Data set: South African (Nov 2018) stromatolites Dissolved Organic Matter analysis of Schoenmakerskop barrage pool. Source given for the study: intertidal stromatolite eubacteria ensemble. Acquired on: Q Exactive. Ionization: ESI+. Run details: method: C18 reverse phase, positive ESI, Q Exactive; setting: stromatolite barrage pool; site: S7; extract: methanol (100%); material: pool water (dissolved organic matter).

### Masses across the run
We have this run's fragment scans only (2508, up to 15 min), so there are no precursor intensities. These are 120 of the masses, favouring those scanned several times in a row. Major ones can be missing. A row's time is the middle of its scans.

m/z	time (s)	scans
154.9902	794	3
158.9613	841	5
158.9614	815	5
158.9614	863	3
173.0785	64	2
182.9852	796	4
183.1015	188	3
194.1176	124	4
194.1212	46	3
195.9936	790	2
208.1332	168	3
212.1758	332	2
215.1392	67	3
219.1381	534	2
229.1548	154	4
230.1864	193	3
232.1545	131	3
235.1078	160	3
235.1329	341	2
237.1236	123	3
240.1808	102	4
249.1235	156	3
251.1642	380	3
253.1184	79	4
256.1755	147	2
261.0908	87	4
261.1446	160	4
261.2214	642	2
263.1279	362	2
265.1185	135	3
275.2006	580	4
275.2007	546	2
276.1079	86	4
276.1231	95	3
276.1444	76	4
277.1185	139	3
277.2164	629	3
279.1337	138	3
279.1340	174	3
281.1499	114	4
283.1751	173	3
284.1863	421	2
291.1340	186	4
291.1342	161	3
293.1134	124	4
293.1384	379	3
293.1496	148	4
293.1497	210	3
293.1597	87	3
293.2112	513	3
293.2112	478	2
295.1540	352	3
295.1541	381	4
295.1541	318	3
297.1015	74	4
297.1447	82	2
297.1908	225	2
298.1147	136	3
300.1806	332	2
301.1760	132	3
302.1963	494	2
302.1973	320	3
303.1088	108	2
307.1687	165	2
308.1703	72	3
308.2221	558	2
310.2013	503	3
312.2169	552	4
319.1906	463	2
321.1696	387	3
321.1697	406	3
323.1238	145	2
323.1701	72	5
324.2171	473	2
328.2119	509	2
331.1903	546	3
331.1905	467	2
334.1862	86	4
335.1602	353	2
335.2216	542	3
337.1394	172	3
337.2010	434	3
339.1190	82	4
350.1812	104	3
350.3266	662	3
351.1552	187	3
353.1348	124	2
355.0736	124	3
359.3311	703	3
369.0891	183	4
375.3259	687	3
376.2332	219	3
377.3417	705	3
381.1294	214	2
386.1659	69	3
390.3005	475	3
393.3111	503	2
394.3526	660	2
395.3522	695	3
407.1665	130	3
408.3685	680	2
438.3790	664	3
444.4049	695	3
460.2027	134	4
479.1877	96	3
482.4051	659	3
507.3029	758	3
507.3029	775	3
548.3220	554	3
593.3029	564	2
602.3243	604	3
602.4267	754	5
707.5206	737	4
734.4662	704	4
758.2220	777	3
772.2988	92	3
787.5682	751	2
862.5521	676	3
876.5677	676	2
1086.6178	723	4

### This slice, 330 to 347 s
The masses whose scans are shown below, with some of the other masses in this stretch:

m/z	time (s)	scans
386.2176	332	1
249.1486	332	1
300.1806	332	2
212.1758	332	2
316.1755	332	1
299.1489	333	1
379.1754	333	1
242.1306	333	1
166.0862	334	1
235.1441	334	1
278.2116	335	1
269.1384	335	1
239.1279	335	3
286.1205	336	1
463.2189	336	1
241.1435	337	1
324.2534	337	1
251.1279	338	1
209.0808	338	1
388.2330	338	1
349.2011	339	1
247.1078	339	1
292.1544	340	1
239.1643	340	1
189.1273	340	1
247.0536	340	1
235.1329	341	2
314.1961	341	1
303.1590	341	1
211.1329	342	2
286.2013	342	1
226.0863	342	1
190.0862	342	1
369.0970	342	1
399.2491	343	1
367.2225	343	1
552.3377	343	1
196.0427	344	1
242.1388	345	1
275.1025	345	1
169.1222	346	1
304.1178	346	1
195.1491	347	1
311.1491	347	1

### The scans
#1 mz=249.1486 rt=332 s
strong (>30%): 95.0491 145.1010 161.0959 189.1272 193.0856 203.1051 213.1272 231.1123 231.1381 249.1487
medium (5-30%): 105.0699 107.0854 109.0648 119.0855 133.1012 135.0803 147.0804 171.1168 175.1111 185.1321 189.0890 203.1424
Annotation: Likely formula C15H20O3 ([M+H]+, ion C15H21O3+).
Peaks:
- 95.0491 C6H7O+ loss of C9H14O2
- 105.0699 C8H9+ loss of C7H12O3
- 107.0854 C8H11+ loss of C7H10O3
- 109.0648 C7H9O+ loss of C8H12O2
- 119.0855 C9H11+ loss of C6H10O3
- 147.0804 C10H11O+ loss of C5H10O2
- 161.0959 C11H13O+ loss of C4H8O2
- 171.1168 C13H15+ loss of C2H6O3
- 175.1111 C12H15O+ loss of C3H6O2
- 185.1321 C14H17+ loss of CH2O2 + H2O
- 189.1272 C13H17O+ loss of C2H4O2
- 193.0856 C11H13O3+ loss of C4H8
- 203.1424 C14H19O+ loss of CH2O2
- 213.1272 C15H17O+ loss of 2 H2O
- 231.1381 C15H19O2+ loss of H2O
- 249.1487 C15H21O3+ (precursor)

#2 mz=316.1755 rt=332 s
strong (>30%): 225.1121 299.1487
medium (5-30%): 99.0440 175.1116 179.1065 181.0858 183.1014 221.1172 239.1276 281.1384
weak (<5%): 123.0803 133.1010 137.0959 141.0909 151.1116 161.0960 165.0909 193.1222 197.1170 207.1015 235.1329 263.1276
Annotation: Likely formula C15H22O6 ([M+NH4]+, ion C15H26NO6+).
Peaks:
- 99.0440 C5H7O2+
- 141.0909 C8H13O2+ loss of C7H13NO4
- 175.1116 C12H15O+
- 179.1065 C11H15O2+ loss of C4H11NO4
- 181.0858 C10H13O3+ loss of C5H13NO3
- 183.1014 C10H15O3+ loss of C5H11NO3
- 197.1170 C11H17O3+ loss of C4H9NO3
- 221.1172 C13H17O3+
- 225.1121 C12H17O4+ loss of C3H9NO2
- 239.1276 C13H19O4+ loss of C2H7NO2
- 263.1276 C15H19O4+ loss of 2 H2O + NH3
- 281.1384 C15H21O5+ loss of H2O + NH3
- 299.1487 C15H23O6+ loss of NH3

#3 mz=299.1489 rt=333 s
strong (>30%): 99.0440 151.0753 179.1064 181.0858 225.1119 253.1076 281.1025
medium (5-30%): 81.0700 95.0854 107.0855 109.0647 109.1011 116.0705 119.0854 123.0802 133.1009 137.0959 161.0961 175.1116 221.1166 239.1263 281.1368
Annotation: Elutes with scan 2, and the two masses fit one molecule, C15H22O6, as [M+NH4]+ there and [M+H]+ here. That would make the ion C15H23O6+.
Peaks:
- 81.0700 C6H9+
- 95.0854 C7H11+
- 99.0440 C5H7O2+
- 107.0855 C8H11+ loss of C7H12O6
- 109.0647 C7H9O+ loss of C8H14O5
- 109.1011 C8H13+ loss of C7H10O6
- 119.0854 C9H11+ loss of C6H12O6
- 137.0959 C9H13O+ loss of C6H10O5
- 151.0753 C9H11O2+ loss of C6H12O4
- 161.0961 C11H13O+ loss of C4H10O5
- 175.1116 C12H15O+ loss of C3H8O5
- 179.1064 C11H15O2+ loss of C4H8O4
- 181.0858 C10H13O3+ loss of C5H10O3
- 221.1166 C13H17O3+ loss of C2H6O3
- 225.1119 C12H17O4+ loss of C3H6O2
- 253.1076 C13H17O5+ loss of C2H6O

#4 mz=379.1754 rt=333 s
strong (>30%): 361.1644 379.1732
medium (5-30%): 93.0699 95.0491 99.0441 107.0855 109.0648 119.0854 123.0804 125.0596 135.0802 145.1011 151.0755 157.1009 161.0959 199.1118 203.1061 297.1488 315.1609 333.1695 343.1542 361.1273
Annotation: Likely formula C20H26O7 ([M+H]+, ion C20H27O7+).
Peaks:
- 93.0699 C7H9+
- 95.0491 C6H7O+
- 99.0441 C5H7O2+
- 107.0855 C8H11+
- 109.0648 C7H9O+
- 119.0854 C9H11+
- 125.0596 C7H9O2+
- 151.0755 C9H11O2+
- 157.1009 C12H13+
- 161.0959 C11H13O+
- 199.1118 C14H15O+ loss of C6H12O6
- 203.1061 C13H15O2+ loss of C7H12O5
- 297.1488 C19H21O3+
- 333.1695 C19H25O5+ loss of CH2O2
- 343.1542 C20H23O5+ loss of 2 H2O
- 361.1644 C20H25O6+ loss of H2O
- 379.1732 C20H27O7+ (precursor)

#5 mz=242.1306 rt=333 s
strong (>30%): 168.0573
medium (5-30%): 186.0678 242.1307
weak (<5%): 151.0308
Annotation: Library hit: threo-Dihydrobupropion; C13H20ClNO; [M+H]+; CC(NC(C)(C)C)C(O)c1cccc(Cl)c1. Class: Benzene and substituted derivatives.
Peaks:
- 168.0573 C9H11ClN+ loss of C4H10O
- 186.0678 C9H13ClNO+ loss of C4H8
- 242.1307 C13H21ClNO+ (precursor)

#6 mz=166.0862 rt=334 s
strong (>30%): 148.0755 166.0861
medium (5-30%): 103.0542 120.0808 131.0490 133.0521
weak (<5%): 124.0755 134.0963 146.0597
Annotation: Likely formula C9H11NO2 ([M+H]+, ion C9H12NO2+).
Peaks:
- 103.0542 C8H7+ loss of CH5NO2
- 120.0808 C8H10N+ loss of CH2O2
- 131.0490 C9H7O+ loss of H2O + NH3
- 148.0755 C9H10NO+ loss of H2O
- 166.0861 C9H12NO2+ (precursor)

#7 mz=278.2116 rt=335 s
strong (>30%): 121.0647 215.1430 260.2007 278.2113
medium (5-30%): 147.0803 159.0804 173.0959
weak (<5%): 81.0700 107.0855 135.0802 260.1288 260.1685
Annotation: Level 2: Venlafaxine | C17H27NO2 | [M+H]+ | COc1ccc(C(CN(C)C)C2(O)CCCCC2)cc1. Compound class: Benzenoids > Phenol ethers.
Peaks:
- 121.0647 C8H9O+ loss of C9H19NO
- 147.0803 C10H11O+ loss of C7H17NO
- 215.1430 C15H19O+
- 260.2007 C17H26NO+ loss of H2O
- 278.2113 C17H28NO2+ (precursor)

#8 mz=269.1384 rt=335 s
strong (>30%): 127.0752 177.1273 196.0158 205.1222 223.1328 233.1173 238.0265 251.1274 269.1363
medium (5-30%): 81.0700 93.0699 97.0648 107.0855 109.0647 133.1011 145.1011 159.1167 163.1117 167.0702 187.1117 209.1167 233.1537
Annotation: Mass differences fit H2O to 251.1274, 2 H2O to 233.1173, CH2O2 to 223.1328, CH2O2 + H2O to 205.1222. By mass alone: 163.1117 C11H15O+, 159.1167 C12H15+, 127.0752 C7H11O2+, 109.0647 C7H9O+, 107.0855 C8H11+, 97.0648 C6H9O+, 93.0699 C7H9+, 81.0700 C6H9+.

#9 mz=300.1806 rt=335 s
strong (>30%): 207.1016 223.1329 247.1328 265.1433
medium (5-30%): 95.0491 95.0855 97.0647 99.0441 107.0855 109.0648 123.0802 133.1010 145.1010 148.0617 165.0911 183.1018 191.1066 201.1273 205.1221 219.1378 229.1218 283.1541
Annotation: Likely formula C15H22O5 ([M+NH4]+, ion C15H26NO5+).
Ranked candidates for C15H22O5 [M+NH4]+:
- artemisinin, CC1CCC2C(C)C(=O)OC3OC4(C)CCC1C32OO4: 6%
- CC1CCC2C(C)C(=O)OC3OC4CC1C32OC4(C)O: 4%
- none of these: 90%
Peaks:
- 95.0491 C6H7O+
- 95.0855 C7H11+
- 97.0647 C6H9O+
- 99.0441 C5H7O2+
- 107.0855 C8H11+ loss of C7H15NO5
- 109.0648 C7H9O+ loss of C8H17NO4
- 165.0911 C10H13O2+ loss of C5H13NO3
- 183.1018 C10H15O3+ loss of C5H11NO2
- 191.1066 C12H15O2+
- 201.1273 C14H17O+
- 205.1221 C13H17O2+
- 207.1016 C12H15O3+
- 219.1378 C14H19O2+
- 223.1329 C13H19O3+ loss of C2H7NO2
- 229.1218 C15H17O2+
- 247.1328 C15H19O3+ loss of 2 H2O + NH3
- 265.1433 C15H21O4+ loss of H2O + NH3
- 283.1541 C15H23O5+ loss of NH3

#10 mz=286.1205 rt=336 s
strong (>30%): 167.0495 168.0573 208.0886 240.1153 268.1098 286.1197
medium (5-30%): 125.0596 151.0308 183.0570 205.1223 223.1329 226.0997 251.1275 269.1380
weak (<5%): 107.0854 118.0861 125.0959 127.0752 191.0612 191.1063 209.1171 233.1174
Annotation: Likely formula C14H20ClNO3 ([M+H]+, ion C14H21ClNO3+). Likely class: Carboxylic acids and derivatives.
Peaks:
- 107.0854 C8H11+ loss of C6H10ClNO3
- 118.0861 C5H12NO2+ loss of C9H9ClO
- 125.0596 C7H9O2+ loss of C7H12ClNO
- 125.0959 C8H13O+ loss of C6H8ClNO2
- 127.0752 C7H11O2+ loss of C7H10ClNO
- 151.0308 C9H8Cl+ loss of C5H13NO3
- 167.0495 C9H10ClN+•
- 168.0573 C9H11ClN+ loss of C5H10O3
- 183.0570 C10H12ClO+ loss of C4H9NO2
- 205.1223 C13H17O2+ loss of CH4ClNO
- 208.0886 C12H15ClN+ loss of C2H6O3
- 209.1171 C12H17O3+ loss of C2H4ClN
- 223.1329 C13H19O3+ loss of CH2ClN
- 226.0997 C12H17ClNO+ loss of C2H4O2
- 240.1153 C13H19ClNO+ loss of CH2O2
- 268.1098 C14H19ClNO2+ loss of H2O
- 286.1197 C14H21ClNO3+ (precursor)

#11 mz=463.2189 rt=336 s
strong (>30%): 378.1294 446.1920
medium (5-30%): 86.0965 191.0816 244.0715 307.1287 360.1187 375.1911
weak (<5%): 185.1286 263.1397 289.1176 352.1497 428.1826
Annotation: Composition C22H31N4O7+; not identified further.
Peaks:
- 86.0965 C5H12N+
- 191.0816 C10H11N2O2+
- 244.0715 C12H10N3O3+
- 307.1287 C15H19N2O5+ loss of C7H12N2O2
- 360.1187 C17H18N3O6+ loss of C5H13NO
- 375.1911 C20H27N2O5+ loss of C2H4N2O2
- 378.1294 C17H20N3O7+ loss of C5H11N
- 446.1920 C22H28N3O7+ loss of NH3

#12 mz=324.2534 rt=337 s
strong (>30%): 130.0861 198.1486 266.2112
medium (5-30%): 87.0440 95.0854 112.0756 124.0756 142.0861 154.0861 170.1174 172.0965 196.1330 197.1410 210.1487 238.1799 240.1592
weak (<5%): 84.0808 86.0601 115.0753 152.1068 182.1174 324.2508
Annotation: Composition C19H34NO3+; not identified further.
Peaks:
- 87.0440 C4H7O2+
- 95.0854 C7H11+
- 112.0756 C6H10NO+
- 124.0756 C7H10NO+
- 130.0861 C6H12NO2+ loss of C13H22O
- 142.0861 C7H12NO2+ loss of C12H22O
- 152.1068 C9H14NO+ loss of C10H20O2
- 154.0861 C8H12NO2+ loss of C11H22O
- 170.1174 C9H16NO2+ loss of C10H18O
- 172.0965 C8H14NO3+ loss of C11H20
- 196.1330 C11H18NO2+ loss of C8H16O
- 198.1486 C11H20NO2+ loss of C8H14O
- 210.1487 C12H20NO2+ loss of C7H14O
- 238.1799 C14H24NO2+ loss of C5H10O
- 240.1592 C13H22NO3+ loss of C6H12
- 266.2112 C16H28NO2+ loss of C3H6O
- 324.2508 C19H34NO3+ (precursor)

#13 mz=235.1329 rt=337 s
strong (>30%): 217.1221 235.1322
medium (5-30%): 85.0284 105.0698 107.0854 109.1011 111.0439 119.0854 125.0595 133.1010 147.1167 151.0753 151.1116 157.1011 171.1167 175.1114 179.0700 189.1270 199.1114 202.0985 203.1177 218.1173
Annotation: Composition C14H19O3+; not identified further.
Peaks:
- 85.0284 C4H5O2+ loss of C10H14O
- 105.0698 C8H9+ loss of C6H10O3
- 107.0854 C8H11+ loss of C6H8O3
- 109.1011 C8H13+ loss of C6H6O3
- 111.0439 C6H7O2+ loss of C8H12O
- 119.0854 C9H11+ loss of C5H8O3
- 125.0595 C7H9O2+ loss of C7H10O
- 147.1167 C11H15+ loss of C3H4O3
- 151.0753 C9H11O2+ loss of C5H8O
- 151.1116 C10H15O+ loss of C4H4O2
- 157.1011 C12H13+ loss of C2H6O3
- 171.1167 C13H15+ loss of CH2O2 + H2O
- 175.1114 C12H15O+ loss of C2H4O2
- 179.0700 C10H11O3+ loss of C4H8
- 189.1270 C13H17O+ loss of CH2O2
- 199.1114 C14H15O+ loss of 2 H2O
- 217.1221 C14H17O2+ loss of H2O
- 235.1322 C14H19O3+ (precursor)

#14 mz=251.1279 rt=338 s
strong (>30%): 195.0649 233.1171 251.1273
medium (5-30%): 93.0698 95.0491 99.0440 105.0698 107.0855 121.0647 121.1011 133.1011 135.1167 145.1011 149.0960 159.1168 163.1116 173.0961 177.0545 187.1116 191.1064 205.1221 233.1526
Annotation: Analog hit: Terrecyclic Acid | C=C1C(=O)CC2C3CCC(C(=O)O)C12CC3(C)C | [M+H]+ | delta +1.9793 | +O -CH2. Formula C14H18O4, [M+H]+. Treat the relationship as a lead only.
Peaks:
- 93.0698 C7H9+ loss of C7H10O4
- 95.0491 C6H7O+ loss of C8H12O3
- 105.0698 C8H9+ loss of C6H10O4
- 107.0855 C8H11+ loss of C6H8O4
- 121.0647 C8H9O+ loss of C6H10O3
- 135.1167 C10H15+ loss of C4H4O4
- 149.0960 C10H13O+ loss of C4H6O3
- 159.1168 C12H15+ loss of C2H4O4
- 163.1116 C11H15O+ loss of C3H4O3
- 173.0961 C12H13O+ loss of C2H6O3
- 177.0545 C10H9O3+ loss of C4H10O
- 187.1116 C13H15O+ loss of CH2O2 + H2O
- 191.1064 C12H15O2+ loss of C2H4O2
- 195.0649 C10H11O4+ loss of C4H8
- 205.1221 C13H17O2+ loss of CH2O2
- 233.1171 C14H17O3+ loss of H2O
- 251.1273 C14H19O4+ (precursor)

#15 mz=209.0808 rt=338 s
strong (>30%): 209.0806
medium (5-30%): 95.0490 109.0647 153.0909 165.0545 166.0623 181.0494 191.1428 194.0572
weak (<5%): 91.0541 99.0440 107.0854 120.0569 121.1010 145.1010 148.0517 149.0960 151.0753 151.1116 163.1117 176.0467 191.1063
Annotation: Composition C11H13O4+; not identified further.
Peaks:
- 91.0541 C7H7+ loss of C4H6O4
- 95.0490 C6H7O+ loss of C5H6O3
- 99.0440 C5H7O2+ loss of C6H6O2
- 107.0854 C8H11+ loss of C3H2O4
- 109.0647 C7H9O+ loss of C4H4O3
- 120.0569 C8H8O+•
- 148.0517 C9H8O2+•
- 151.0753 C9H11O2+ loss of C2H2O2
- 153.0909 C9H13O2+ loss of C2O2
- 165.0545 C9H9O3+ loss of C2H4O
- 166.0623 C9H10O3+•
- 176.0467 C10H8O3+•
- 181.0494 C9H9O4+ loss of C2H4
- 194.0572 C10H10O4+•
- 209.0806 C11H13O4+ (precursor)

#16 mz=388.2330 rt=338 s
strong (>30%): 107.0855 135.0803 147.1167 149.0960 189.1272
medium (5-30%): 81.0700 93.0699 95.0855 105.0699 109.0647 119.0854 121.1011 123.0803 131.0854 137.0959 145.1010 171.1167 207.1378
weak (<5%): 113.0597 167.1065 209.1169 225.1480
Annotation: Likely formula C19H30O7 ([M+NH4]+, ion C19H34NO7+).
Peaks:
- 81.0700 C6H9+
- 93.0699 C7H9+
- 95.0855 C7H11+
- 105.0699 C8H9+
- 107.0855 C8H11+
- 109.0647 C7H9O+
- 113.0597 C6H9O2+
- 119.0854 C9H11+
- 131.0854 C10H11+
- 137.0959 C9H13O+
- 147.1167 C11H15+
- 149.0960 C10H13O+
- 167.1065 C10H15O2+
- 171.1167 C13H15+
- 189.1272 C13H17O+
- 207.1378 C13H19O2+ loss of C6H15NO5
- 209.1169 C12H17O3+ loss of C7H17NO4
- 225.1480 C13H21O3+ loss of C6H13NO4

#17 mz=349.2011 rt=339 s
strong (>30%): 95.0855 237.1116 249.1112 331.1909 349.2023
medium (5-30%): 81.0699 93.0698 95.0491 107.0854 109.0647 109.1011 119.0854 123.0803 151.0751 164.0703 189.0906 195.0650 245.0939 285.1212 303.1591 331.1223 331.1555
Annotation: Composition C20H29O5+; not identified further.
Peaks:
- 81.0699 C6H9+
- 93.0698 C7H9+
- 95.0491 C6H7O+
- 95.0855 C7H11+
- 107.0854 C8H11+
- 109.0647 C7H9O+
- 109.1011 C8H13+
- 119.0854 C9H11+
- 151.0751 C9H11O2+ loss of C11H18O3
- 189.0906 C12H13O2+ loss of C8H16O3
- 195.0650 C10H11O4+ loss of C10H18O
- 237.1116 C13H17O4+ loss of C7H12O
- 249.1112 C14H17O4+ loss of C6H12O
- 303.1591 C18H23O4+ loss of C2H6O
- 331.1909 C20H27O4+ loss of H2O
- 349.2023 C20H29O5+ (precursor)

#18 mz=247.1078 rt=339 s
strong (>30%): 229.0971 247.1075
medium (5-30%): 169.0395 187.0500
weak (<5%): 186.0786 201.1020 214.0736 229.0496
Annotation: Likely formula C13H14N2O3 ([M+H]+, ion C13H15N2O3+).
Peaks:
- 187.0500 C10H7N2O2+ loss of C3H8O
- 201.1020 C12H13N2O+ loss of CH2O2
- 229.0971 C13H13N2O2+ loss of H2O
- 247.1075 C13H15N2O3+ (precursor)

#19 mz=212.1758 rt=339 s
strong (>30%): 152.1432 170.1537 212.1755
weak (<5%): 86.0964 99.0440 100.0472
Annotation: Likely formula C11H21N3O ([M+H]+, ion C11H22N3O+).
Peaks:
- 86.0964 C5H12N+ loss of C6H10N2O
- 152.1432 C10H18N+ loss of CH4N2O
- 170.1537 C10H20NO+ loss of CH2N2
- 212.1755 C11H22N3O+ (precursor)

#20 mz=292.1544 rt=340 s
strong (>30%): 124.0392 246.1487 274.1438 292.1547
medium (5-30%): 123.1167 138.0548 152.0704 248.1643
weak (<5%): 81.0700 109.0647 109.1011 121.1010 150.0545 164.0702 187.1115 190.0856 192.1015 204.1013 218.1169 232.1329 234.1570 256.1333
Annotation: Likely formula C16H21NO4 ([M+H]+, ion C16H22NO4+).
Peaks:
- 109.0647 C7H9O+ loss of C9H13NO3
- 109.1011 C8H13+ loss of C8H9NO4
- 123.1167 C9H15+ loss of C7H7NO4
- 124.0392 C6H6NO2+ loss of C10H16O2
- 138.0548 C7H8NO2+ loss of C9H14O2
- 152.0704 C8H10NO2+ loss of C8H12O2
- 164.0702 C9H10NO2+ loss of C7H12O2
- 187.1115 C13H15O+ loss of C3H7NO3
- 190.0856 C11H12NO2+ loss of C5H10O2
- 204.1013 C12H14NO2+ loss of C4H8O2
- 232.1329 C14H18NO2+ loss of C2H4O2
- 246.1487 C15H20NO2+ loss of CH2O2
- 248.1643 C15H22NO2+ loss of CO2
- 256.1333 C16H18NO2+ loss of 2 H2O
- 274.1438 C16H20NO3+ loss of H2O
- 292.1547 C16H22NO4+ (precursor)

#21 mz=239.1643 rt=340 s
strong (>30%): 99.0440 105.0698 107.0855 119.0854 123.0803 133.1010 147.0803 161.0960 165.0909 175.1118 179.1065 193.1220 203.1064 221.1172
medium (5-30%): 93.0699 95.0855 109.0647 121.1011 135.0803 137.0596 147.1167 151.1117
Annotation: Likely formula C14H22O3 ([M+H]+, ion C14H23O3+).
Peaks:
- 93.0699 C7H9+ loss of C7H14O3
- 95.0855 C7H11+ loss of C7H12O3
- 99.0440 C5H7O2+ loss of C9H16O
- 105.0698 C8H9+ loss of C6H14O3
- 107.0855 C8H11+ loss of C6H12O3
- 109.0647 C7H9O+ loss of C7H14O2
- 119.0854 C9H11+ loss of C5H12O3
- 137.0596 C8H9O2+ loss of C6H14O
- 147.1167 C11H15+ loss of C3H8O3
- 151.1117 C10H15O+ loss of C4H8O2
- 161.0960 C11H13O+
- 165.0909 C10H13O2+ loss of C4H10O
- 175.1118 C12H15O+
- 179.1065 C11H15O2+ loss of C3H8O
- 193.1220 C12H17O2+ loss of C2H6O

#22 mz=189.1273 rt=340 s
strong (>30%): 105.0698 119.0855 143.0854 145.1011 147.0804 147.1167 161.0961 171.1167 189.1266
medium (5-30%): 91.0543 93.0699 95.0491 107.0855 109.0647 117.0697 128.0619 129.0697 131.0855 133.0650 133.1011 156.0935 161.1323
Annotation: Composition C13H17O+; not identified further.
Peaks:
- 91.0543 C7H7+ loss of C6H10O
- 93.0699 C7H9+ loss of C6H8O
- 95.0491 C6H7O+ loss of C7H10
- 105.0698 C8H9+ loss of C5H8O
- 107.0855 C8H11+ loss of C5H6O
- 109.0647 C7H9O+ loss of C6H8
- 117.0697 C9H9+ loss of C4H8O
- 119.0855 C9H11+ loss of C4H6O
- 128.0619 C10H8+•
- 129.0697 C10H9+ loss of C3H8O
- 131.0855 C10H11+ loss of C3H6O
- 133.0650 C9H9O+ loss of C4H8
- 143.0854 C11H11+ loss of C2H6O
- 147.0804 C10H11O+ loss of C3H6
- 147.1167 C11H15+ loss of C2H2O
- 156.0935 C12H12+•
- 161.0961 C11H13O+ loss of C2H4
- 161.1323 C12H17+ loss of CO
- 171.1167 C13H15+ loss of H2O
- 189.1266 C13H17O+ (precursor)

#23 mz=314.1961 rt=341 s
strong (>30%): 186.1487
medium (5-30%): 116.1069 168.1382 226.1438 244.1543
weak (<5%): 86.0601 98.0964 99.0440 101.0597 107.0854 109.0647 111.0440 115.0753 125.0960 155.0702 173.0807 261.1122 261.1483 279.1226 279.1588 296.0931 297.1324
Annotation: Composition C16H28NO5+; not identified further.
Peaks:
- 86.0601 C4H8NO+
- 107.0854 C8H11+
- 116.1069 C6H14NO+ loss of C10H14O4
- 168.1382 C10H18NO+ loss of C6H10O4
- 186.1487 C10H20NO2+ loss of C6H8O3
- 226.1438 C12H20NO3+ loss of C4H8O2
- 244.1543 C12H22NO4+ loss of C4H6O
- 261.1483 C16H21O3+ loss of 2 H2O + NH3
- 279.1588 C16H23O4+ loss of H2O + NH3

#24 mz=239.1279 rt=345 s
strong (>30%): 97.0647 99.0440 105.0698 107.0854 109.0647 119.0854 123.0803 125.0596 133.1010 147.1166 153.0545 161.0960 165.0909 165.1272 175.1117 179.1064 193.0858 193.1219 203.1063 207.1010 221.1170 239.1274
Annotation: Likely formula C13H18O4 ([M+H]+, ion C13H19O4+).
Peaks:
- 97.0647 C6H9O+ loss of C7H10O3
- 99.0440 C5H7O2+ loss of C8H12O2
- 105.0698 C8H9+ loss of C5H10O4
- 107.0854 C8H11+ loss of C5H8O4
- 109.0647 C7H9O+ loss of C6H10O3
- 119.0854 C9H11+ loss of C4H8O4
- 125.0596 C7H9O2+ loss of C6H10O2
- 147.1166 C11H15+ loss of C2H4O4
- 153.0545 C8H9O3+ loss of C5H10O
- 161.0960 C11H13O+ loss of C2H6O3
- 165.0909 C10H13O2+ loss of C3H6O2
- 165.1272 C11H17O+ loss of C2H2O3
- 175.1117 C12H15O+ loss of CH2O2 + H2O
- 179.1064 C11H15O2+ loss of C2H4O2
- 193.0858 C11H13O3+ loss of C2H6O
- 193.1219 C12H17O2+ loss of CH2O2
- 203.1063 C13H15O2+ loss of 2 H2O
- 207.1010 C12H15O3+ loss of CH4O
- 221.1170 C13H17O3+ loss of H2O
- 239.1274 C13H19O4+ (precursor)

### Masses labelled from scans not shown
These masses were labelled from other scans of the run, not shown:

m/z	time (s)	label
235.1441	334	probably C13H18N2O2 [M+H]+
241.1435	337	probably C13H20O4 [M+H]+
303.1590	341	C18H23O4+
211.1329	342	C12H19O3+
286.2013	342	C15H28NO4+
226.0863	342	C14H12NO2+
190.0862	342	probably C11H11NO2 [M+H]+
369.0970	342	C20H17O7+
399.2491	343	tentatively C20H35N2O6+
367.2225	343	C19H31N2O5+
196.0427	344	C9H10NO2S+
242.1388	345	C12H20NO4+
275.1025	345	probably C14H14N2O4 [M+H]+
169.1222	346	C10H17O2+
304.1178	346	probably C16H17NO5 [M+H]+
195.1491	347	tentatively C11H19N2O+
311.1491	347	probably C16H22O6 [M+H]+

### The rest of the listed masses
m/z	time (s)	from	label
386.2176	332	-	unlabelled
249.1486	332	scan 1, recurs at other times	probably C15H20O3 [M+H]+ (perhaps background, or a peak's tail)
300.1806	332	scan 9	probably C15H22O5 [M+NH4]+
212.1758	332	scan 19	probably C11H21N3O [M+H]+
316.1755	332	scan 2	probably C15H22O6 [M+NH4]+
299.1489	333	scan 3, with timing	probably [M+H]+ of the molecule that gives 316.1755 (C15H22O6)
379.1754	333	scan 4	probably C20H26O7 [M+H]+
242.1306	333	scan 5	putatively threo-Dihydrobupropion, C13H20ClNO [M+H]+
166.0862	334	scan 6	probably C9H11NO2 [M+H]+
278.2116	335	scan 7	putatively Venlafaxine, C17H27NO2 [M+H]+
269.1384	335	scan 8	unlabelled
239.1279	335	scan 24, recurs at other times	probably C13H18O4 [M+H]+ (perhaps background, or a peak's tail)
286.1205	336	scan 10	probably C14H20ClNO3 [M+H]+
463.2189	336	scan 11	C22H31N4O7+
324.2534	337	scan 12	C19H34NO3+
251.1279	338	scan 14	probably C14H18O4 [M+H]+
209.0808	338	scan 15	C11H13O4+
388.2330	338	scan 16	probably C19H30O7 [M+NH4]+
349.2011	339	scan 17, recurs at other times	C20H29O5+ (perhaps background, or a peak's tail)
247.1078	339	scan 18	probably C13H14N2O3 [M+H]+
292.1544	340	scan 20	probably C16H21NO4 [M+H]+
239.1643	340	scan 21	probably C14H22O3 [M+H]+
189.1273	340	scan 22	C13H17O+
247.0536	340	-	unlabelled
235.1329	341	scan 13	C14H19O3+
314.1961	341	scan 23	C16H28NO5+
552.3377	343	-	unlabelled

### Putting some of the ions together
- At 332 s, 2 masses probably come from one molecule, C15H22O6: 316.1755 [M+NH4]+ and 299.1489 [M+H]+.